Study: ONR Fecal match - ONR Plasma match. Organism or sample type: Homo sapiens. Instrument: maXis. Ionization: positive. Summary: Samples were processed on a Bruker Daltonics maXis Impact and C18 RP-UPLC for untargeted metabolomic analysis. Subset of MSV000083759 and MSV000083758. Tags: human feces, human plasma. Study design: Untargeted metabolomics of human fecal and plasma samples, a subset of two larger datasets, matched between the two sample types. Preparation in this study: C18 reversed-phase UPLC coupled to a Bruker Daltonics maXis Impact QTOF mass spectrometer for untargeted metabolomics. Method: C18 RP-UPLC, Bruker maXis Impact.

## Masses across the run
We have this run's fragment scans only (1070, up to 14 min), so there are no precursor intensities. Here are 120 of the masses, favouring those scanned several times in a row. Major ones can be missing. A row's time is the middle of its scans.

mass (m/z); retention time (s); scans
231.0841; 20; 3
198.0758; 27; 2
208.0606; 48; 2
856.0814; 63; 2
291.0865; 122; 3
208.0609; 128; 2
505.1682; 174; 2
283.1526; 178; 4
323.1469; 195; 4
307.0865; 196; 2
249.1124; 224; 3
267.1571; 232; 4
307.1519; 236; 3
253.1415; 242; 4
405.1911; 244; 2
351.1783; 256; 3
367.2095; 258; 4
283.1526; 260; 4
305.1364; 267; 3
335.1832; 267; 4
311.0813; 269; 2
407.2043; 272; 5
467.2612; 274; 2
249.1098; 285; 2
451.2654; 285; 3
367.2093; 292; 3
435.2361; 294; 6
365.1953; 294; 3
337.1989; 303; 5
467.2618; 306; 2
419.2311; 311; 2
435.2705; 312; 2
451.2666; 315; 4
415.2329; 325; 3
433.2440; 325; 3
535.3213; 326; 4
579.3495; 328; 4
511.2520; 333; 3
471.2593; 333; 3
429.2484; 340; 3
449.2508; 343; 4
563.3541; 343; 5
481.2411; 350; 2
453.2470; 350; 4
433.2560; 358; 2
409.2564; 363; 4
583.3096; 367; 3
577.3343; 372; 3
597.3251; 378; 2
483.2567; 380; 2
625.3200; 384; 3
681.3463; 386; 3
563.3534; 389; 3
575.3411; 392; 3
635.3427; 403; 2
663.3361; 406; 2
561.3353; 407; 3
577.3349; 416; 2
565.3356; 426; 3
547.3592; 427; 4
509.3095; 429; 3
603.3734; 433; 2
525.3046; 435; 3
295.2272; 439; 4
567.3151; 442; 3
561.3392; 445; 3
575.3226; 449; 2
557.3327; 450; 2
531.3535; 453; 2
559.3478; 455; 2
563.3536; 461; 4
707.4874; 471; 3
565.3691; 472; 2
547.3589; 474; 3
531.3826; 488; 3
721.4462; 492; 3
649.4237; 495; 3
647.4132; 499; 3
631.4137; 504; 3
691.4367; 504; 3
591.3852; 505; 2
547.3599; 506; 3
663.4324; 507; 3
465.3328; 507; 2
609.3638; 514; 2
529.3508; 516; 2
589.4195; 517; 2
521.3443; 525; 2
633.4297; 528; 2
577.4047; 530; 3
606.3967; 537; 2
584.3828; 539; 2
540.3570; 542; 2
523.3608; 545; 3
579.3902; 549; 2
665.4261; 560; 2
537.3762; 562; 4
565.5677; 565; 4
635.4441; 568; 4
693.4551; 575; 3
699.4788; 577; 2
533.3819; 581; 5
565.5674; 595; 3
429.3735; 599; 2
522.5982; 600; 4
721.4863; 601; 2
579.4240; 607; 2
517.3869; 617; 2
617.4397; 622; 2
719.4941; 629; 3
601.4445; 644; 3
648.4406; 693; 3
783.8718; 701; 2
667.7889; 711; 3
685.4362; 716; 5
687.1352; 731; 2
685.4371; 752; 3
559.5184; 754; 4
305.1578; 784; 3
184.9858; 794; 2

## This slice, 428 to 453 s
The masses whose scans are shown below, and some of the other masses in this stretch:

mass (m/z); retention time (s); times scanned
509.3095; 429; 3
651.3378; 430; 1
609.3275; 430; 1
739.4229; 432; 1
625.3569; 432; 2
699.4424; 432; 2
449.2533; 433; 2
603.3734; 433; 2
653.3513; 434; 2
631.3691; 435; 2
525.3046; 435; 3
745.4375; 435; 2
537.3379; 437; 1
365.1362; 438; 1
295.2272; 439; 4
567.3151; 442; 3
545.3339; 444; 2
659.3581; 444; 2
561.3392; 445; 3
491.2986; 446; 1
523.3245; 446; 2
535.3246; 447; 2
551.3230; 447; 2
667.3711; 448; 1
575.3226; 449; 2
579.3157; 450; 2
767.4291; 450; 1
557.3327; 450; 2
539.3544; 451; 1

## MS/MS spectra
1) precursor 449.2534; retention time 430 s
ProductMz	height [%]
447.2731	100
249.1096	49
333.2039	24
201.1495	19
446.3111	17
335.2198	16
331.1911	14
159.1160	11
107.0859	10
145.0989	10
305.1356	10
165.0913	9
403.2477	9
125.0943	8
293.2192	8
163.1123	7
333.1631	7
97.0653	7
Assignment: Tentative composition C25H37O7+.

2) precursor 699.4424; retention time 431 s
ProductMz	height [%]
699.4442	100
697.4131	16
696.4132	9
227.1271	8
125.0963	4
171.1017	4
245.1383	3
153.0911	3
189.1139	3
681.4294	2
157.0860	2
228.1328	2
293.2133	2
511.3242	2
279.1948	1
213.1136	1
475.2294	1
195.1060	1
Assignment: Small ions: 171.1017 C9H15O3+, 157.0860 C8H13O3+.

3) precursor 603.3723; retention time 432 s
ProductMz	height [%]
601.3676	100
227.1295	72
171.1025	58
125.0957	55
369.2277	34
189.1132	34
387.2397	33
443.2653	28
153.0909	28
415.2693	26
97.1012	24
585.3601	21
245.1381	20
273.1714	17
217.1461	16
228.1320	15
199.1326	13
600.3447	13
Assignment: Tentative composition C31H55O11+.
Annotated peaks:
- 443.2653: C23H39O8+
- 415.2693: C22H39O7+
- 369.2277: C20H33O6+
- 245.1381: C12H21O5+
- 199.1326: C11H19O3+
- 189.1132: C9H17O4+
- 171.1025: C9H15O3+
- 153.0909: C9H13O2+
- 97.1012: C7H13+

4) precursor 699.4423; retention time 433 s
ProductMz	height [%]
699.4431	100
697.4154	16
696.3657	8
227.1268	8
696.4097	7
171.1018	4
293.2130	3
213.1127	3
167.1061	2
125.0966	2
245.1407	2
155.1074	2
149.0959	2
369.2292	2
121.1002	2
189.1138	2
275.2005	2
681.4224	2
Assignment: Small ions: 171.1018 C9H15O3+, 155.1074 C9H15O2+, 149.0959 C10H13O+.

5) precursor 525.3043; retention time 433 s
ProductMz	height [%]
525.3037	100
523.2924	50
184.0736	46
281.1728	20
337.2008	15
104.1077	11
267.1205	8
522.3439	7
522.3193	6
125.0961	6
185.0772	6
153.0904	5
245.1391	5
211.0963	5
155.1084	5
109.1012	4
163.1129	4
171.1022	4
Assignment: Small ions: 171.1022 C9H15O3+, 109.1012 C8H13+.

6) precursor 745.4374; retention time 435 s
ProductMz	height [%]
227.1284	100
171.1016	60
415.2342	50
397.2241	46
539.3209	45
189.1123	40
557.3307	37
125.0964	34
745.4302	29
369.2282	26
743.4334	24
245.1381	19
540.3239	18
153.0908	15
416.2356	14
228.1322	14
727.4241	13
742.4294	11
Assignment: Tentative composition C38H65O14+.
Annotated peaks:
- 745.4302: precursor
- 539.3209: C29H47O9+
- 415.2342: C21H35O8+
- 369.2282: C20H33O6+
- 245.1381: C12H21O5+
- 227.1284: C12H19O4+
- 189.1123: C9H17O4+
- 171.1016: C9H15O3+
- 153.0908: C9H13O2+

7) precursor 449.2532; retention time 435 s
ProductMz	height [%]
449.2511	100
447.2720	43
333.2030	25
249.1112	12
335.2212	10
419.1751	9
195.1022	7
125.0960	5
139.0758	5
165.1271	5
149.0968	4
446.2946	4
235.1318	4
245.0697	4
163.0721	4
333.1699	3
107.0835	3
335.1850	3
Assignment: Small ions: 149.0968 C10H13O+, 139.0758 C8H11O2+.

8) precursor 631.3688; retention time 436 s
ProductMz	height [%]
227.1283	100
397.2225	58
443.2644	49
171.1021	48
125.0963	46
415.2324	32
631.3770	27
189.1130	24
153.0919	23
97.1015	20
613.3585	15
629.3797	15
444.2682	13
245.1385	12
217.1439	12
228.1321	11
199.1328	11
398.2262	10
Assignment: Likely formula C32H54O12 ([M+H]+, ion C32H55O12+). Likely class: Glycerolipids.
Chance of each structure for C32H54O12 [M+H]+:
- CCOC(=O)CCCCCCCC(=O)OCC(COC(=O)CCCCCCCC(=O)O)OC(=O)CCCCCCCC(=O)O (in silico) 0.07
- CCOC(=O)CCCCCCCC(=O)OC(COC(=O)CCCCCCCC(=O)O)COC(=O)CCCCCCCC(=O)O (in silico) 0.03
- something else 0.90
Annotated peaks:
- 631.3770: precursor
- 613.3585: C32H53O11+ (loss of H2O)
- 443.2644: C23H39O8+
- 415.2324: C21H35O8+
- 397.2225: C21H33O7+
- 245.1385: C12H21O5+
- 227.1283: C12H19O4+
- 217.1439: C11H21O4+
- 199.1328: C11H19O3+
- 189.1130: C9H17O4+
- 171.1021: C9H15O3+
- 153.0919: C9H13O2+
- 97.1015: C7H13+

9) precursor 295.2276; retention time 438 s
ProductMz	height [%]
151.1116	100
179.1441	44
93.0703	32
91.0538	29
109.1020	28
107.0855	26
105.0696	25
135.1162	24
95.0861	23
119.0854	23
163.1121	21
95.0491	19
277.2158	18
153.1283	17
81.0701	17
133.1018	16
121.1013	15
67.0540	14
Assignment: Likely formula C18H30O3 ([M+H]+, ion C18H31O3+).
Annotated peaks:
- 277.2158: C18H29O2+ (loss of H2O)
- 179.1441: C12H19O+
- 163.1121: C11H15O+
- 153.1283: C10H17O+
- 151.1116: C10H15O+
- 135.1162: C10H15+
- 133.1018: C10H13+
- 121.1013: C9H13+
- 119.0854: C9H11+
- 109.1020: C8H13+
- 107.0855: C8H11+
- 105.0696: C8H9+
- 95.0861: C7H11+
- 95.0491: C6H7O+
- 93.0703: C7H9+
- 91.0538: C7H7+
- 81.0701: C6H9+
- 67.0540: C5H7+

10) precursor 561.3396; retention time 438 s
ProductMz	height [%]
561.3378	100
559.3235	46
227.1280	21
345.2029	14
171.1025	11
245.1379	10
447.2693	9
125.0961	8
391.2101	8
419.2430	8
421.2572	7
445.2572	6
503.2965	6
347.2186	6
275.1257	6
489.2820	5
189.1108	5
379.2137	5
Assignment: Tentative composition C30H50NaO8+. This spectrum alone may not be enough to confirm it.

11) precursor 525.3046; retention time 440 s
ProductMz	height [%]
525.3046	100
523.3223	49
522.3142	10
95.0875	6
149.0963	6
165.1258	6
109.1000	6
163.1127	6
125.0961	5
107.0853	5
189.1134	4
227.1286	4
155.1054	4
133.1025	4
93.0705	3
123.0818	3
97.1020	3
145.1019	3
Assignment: Small ions: 149.0963 C10H13O+, 145.1019 C11H13+, 107.0853 C8H11+, 93.0705 C7H9+.

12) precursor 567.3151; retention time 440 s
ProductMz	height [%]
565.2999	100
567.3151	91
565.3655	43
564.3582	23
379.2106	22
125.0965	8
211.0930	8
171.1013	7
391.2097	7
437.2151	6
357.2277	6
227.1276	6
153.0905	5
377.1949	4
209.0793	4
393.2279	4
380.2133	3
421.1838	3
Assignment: Small ions: 171.1013 C9H15O3+.

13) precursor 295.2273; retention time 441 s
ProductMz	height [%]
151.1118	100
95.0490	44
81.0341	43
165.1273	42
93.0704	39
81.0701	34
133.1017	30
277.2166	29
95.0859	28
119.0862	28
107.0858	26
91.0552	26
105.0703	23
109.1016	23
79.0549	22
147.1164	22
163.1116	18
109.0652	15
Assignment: Tentatively the lipid FA 18:3;O (C18H30O3, [M+H]+).
Annotated peaks:
- 277.2166: C18H29O2+ (loss of H2O)
- 165.1273: C11H17O+
- 163.1116: C11H15O+
- 151.1118: C10H15O+
- 147.1164: C11H15+
- 133.1017: C10H13+
- 119.0862: C9H11+
- 109.1016: C8H13+
- 109.0652: C7H9O+
- 107.0858: C8H11+
- 105.0703: C8H9+
- 95.0859: C7H11+
- 95.0490: C6H7O+
- 93.0704: C7H9+
- 91.0552: C7H7+
- 81.0701: C6H9+
- 81.0341: C5H5O+
- 79.0549: C6H7+

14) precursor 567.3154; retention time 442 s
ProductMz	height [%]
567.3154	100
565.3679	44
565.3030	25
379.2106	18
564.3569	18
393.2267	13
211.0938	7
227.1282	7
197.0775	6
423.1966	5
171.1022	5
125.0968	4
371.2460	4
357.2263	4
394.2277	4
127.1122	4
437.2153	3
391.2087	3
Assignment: Small ions: 171.1022 C9H15O3+, 127.1122 C8H15O+.

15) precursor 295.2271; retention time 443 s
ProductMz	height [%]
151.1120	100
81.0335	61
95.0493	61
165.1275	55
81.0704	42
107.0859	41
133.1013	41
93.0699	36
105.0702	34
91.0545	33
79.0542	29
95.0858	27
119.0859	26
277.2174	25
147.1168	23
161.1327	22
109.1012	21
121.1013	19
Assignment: Tentatively the lipid FA 18:3;O (C18H30O3, [M+H]+).
Annotated peaks:
- 277.2174: C18H29O2+ (loss of H2O)
- 165.1275: C11H17O+
- 161.1327: C12H17+
- 151.1120: C10H15O+
- 147.1168: C11H15+
- 133.1013: C10H13+
- 121.1013: C9H13+
- 119.0859: C9H11+
- 109.1012: C8H13+
- 107.0859: C8H11+
- 105.0702: C8H9+
- 95.0858: C7H11+
- 95.0493: C6H7O+
- 93.0699: C7H9+
- 91.0545: C7H7+
- 81.0704: C6H9+
- 81.0335: C5H5O+
- 79.0542: C6H7+

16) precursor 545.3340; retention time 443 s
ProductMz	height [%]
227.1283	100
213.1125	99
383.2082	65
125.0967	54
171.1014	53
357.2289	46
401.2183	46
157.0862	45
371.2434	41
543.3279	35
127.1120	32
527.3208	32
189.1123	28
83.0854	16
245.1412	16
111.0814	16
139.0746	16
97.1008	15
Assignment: Tentative formulas, best first: C28H49O10+ 0.55; C29H45N4O6+ 0.20. If right, neutral C28H48O10, [M+H]+. Assuming C28H49O10+: assigned product ions: 527.3208 C28H47O9+, 401.2183 C20H33O8+, 383.2082 C20H31O7+, 371.2434 C20H35O6+, 227.1283 C12H19O4+, 213.1125 C11H17O4+, 189.1123 C9H17O4+, 171.1014 C9H15O3+, 157.0862 C8H13O3+, 139.0746 C8H11O2+, 127.1120 C8H15O+, 111.0814 C7H11O+, 97.1008 C7H13+, 83.0854 C6H11+.

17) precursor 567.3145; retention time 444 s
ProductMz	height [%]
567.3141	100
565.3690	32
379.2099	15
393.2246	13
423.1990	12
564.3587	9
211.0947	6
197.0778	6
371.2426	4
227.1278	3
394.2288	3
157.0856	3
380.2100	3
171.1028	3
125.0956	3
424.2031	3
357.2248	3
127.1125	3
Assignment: Tentative composition C28H48NaO10+.
Annotated peaks:
- 567.3141: precursor
- 423.1990: C20H32NaO8+
- 393.2246: C20H34NaO6+
- 379.2099: C19H32NaO6+
- 371.2426: C20H35O6+
- 357.2248: C17H34NaO6+
- 227.1278: C12H19O4+
- 211.0947: C9H16NaO4+
- 197.0778: C8H14NaO4+
- 171.1028: C9H15O3+
- 157.0856: C8H13O3+
- 127.1125: C8H15O+

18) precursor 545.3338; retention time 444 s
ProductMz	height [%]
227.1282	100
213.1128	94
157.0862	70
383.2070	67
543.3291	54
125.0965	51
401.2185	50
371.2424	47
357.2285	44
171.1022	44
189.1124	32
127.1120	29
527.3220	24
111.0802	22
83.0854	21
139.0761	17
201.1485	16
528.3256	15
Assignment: Tentative formulas, best first: C28H49O10+ 0.59; C29H45N4O6+ 0.29. If right, neutral C28H48O10, [M+H]+. Assuming C28H49O10+: assigned product ions: 527.3220 C28H47O9+, 401.2185 C20H33O8+, 383.2070 C20H31O7+, 371.2424 C20H35O6+, 357.2285 C19H33O6+, 227.1282 C12H19O4+, 213.1128 C11H17O4+, 201.1485 C11H21O3+, 189.1124 C9H17O4+, 171.1022 C9H15O3+, 157.0862 C8H13O3+, 139.0761 C8H11O2+, 127.1120 C8H15O+, 111.0802 C7H11O+, 83.0854 C6H11+.

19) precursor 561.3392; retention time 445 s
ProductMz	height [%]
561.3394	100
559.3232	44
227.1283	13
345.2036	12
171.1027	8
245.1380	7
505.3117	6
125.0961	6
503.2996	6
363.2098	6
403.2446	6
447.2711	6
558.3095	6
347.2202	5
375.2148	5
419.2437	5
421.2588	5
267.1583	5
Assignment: Tentative composition C30H50NaO8+. This spectrum alone may not be enough to confirm it.

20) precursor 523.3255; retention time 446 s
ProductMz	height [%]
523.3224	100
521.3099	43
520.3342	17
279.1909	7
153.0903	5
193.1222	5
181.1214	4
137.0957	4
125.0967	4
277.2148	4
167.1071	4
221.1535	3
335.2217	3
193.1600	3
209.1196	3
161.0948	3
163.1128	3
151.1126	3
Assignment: Small ions: 167.1071 C10H15O2+.

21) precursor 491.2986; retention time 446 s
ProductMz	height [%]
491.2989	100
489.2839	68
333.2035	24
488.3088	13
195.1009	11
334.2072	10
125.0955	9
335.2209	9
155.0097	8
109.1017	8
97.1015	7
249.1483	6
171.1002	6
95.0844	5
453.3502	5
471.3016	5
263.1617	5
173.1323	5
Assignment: Tentative composition C26H44NaO7+.

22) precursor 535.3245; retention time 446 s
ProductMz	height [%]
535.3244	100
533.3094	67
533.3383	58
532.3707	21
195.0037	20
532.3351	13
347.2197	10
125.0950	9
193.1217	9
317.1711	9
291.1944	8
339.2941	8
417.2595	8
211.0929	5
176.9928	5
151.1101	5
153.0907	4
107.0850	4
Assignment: Tentative composition C28H48NaO8+. Another ion of the same compound would help confirm this.

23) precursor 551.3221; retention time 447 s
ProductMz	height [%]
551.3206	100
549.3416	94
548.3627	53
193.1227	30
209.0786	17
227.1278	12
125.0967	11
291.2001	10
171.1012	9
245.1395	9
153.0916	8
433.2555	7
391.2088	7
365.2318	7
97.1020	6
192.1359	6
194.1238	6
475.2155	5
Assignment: Small ions: 153.0916 C9H13O2+.

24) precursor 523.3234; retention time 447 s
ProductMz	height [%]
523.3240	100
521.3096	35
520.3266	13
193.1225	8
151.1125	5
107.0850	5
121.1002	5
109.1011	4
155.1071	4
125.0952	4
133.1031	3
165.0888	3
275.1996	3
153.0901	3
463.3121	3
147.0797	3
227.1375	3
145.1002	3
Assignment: Small ions: 155.1071 C9H15O2+, 109.1011 C8H13+.

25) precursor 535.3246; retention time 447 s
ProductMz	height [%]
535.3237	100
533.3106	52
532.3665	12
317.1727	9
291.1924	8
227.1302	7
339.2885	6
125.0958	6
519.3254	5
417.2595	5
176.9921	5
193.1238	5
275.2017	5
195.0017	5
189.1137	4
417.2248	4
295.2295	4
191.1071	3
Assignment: Tentative composition C28H48NaO8+. Another ion of the same compound would help confirm this.

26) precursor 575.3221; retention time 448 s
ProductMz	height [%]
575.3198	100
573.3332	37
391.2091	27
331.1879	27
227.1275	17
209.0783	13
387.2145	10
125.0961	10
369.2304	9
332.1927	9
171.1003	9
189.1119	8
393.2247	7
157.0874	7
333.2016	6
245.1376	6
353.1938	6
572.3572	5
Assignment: No annotation.

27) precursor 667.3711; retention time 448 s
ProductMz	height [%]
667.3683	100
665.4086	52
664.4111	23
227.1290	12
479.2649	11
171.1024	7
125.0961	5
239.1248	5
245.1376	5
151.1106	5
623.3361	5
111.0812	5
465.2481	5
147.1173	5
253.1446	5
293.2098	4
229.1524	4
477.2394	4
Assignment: Small ions: 171.1024 C9H15O3+, 147.1173 C11H15+.

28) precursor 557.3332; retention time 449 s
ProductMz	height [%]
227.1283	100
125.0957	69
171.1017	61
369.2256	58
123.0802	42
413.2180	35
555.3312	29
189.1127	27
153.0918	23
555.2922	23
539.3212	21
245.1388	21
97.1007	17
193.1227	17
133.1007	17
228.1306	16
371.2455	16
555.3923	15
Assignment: Small ions: 171.1017 C9H15O3+, 123.0802 C8H11O+.

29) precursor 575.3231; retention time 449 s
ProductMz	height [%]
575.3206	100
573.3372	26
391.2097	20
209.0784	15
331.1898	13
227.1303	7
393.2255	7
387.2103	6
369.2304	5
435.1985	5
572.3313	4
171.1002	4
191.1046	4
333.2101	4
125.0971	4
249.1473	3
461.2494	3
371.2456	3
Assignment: No annotation.

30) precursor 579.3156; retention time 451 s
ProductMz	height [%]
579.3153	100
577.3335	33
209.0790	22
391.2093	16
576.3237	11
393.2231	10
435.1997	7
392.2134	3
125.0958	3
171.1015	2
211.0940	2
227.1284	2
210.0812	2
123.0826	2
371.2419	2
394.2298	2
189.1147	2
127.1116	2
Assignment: Small ions: 171.1015 C9H15O3+, 127.1116 C8H15O+.

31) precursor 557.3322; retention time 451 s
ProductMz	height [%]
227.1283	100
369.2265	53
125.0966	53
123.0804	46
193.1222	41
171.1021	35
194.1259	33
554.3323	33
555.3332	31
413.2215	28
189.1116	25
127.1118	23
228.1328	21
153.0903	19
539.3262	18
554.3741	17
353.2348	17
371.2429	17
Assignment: Small ions: 171.1021 C9H15O3+, 127.1118 C8H15O+, 123.0804 C8H11O+.

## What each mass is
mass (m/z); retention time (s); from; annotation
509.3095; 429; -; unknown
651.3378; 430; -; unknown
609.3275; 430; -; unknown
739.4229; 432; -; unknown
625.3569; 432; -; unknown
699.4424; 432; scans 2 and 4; unknown
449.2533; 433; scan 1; tentatively C25H37O7+
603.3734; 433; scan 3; tentatively C31H55O11+
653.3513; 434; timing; probably [M+Na]+ of the molecule that gives 631.3691 (C32H54O12)
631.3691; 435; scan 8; probably C32H54O12 [M+H]+
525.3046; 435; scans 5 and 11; unknown
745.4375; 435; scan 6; tentatively C38H65O14+
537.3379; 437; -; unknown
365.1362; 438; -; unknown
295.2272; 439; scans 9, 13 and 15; tentatively FA 18:3;O, C18H30O3 [M+H]+
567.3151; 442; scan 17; tentatively C28H48NaO10+
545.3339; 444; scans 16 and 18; unknown
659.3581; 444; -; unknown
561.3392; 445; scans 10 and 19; tentatively C30H50NaO8+
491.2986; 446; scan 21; tentatively C26H44NaO7+
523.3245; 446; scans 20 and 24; unknown
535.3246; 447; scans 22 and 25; tentatively C28H48NaO8+
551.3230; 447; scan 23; unknown
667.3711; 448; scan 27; unknown
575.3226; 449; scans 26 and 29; unknown
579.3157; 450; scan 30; unknown
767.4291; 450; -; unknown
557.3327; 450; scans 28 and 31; unknown
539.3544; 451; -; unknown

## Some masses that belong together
- At 435 s, 2 masses probably come from one molecule, C32H54O12: 631.3691 [M+H]+ and 653.3513 [M+Na]+.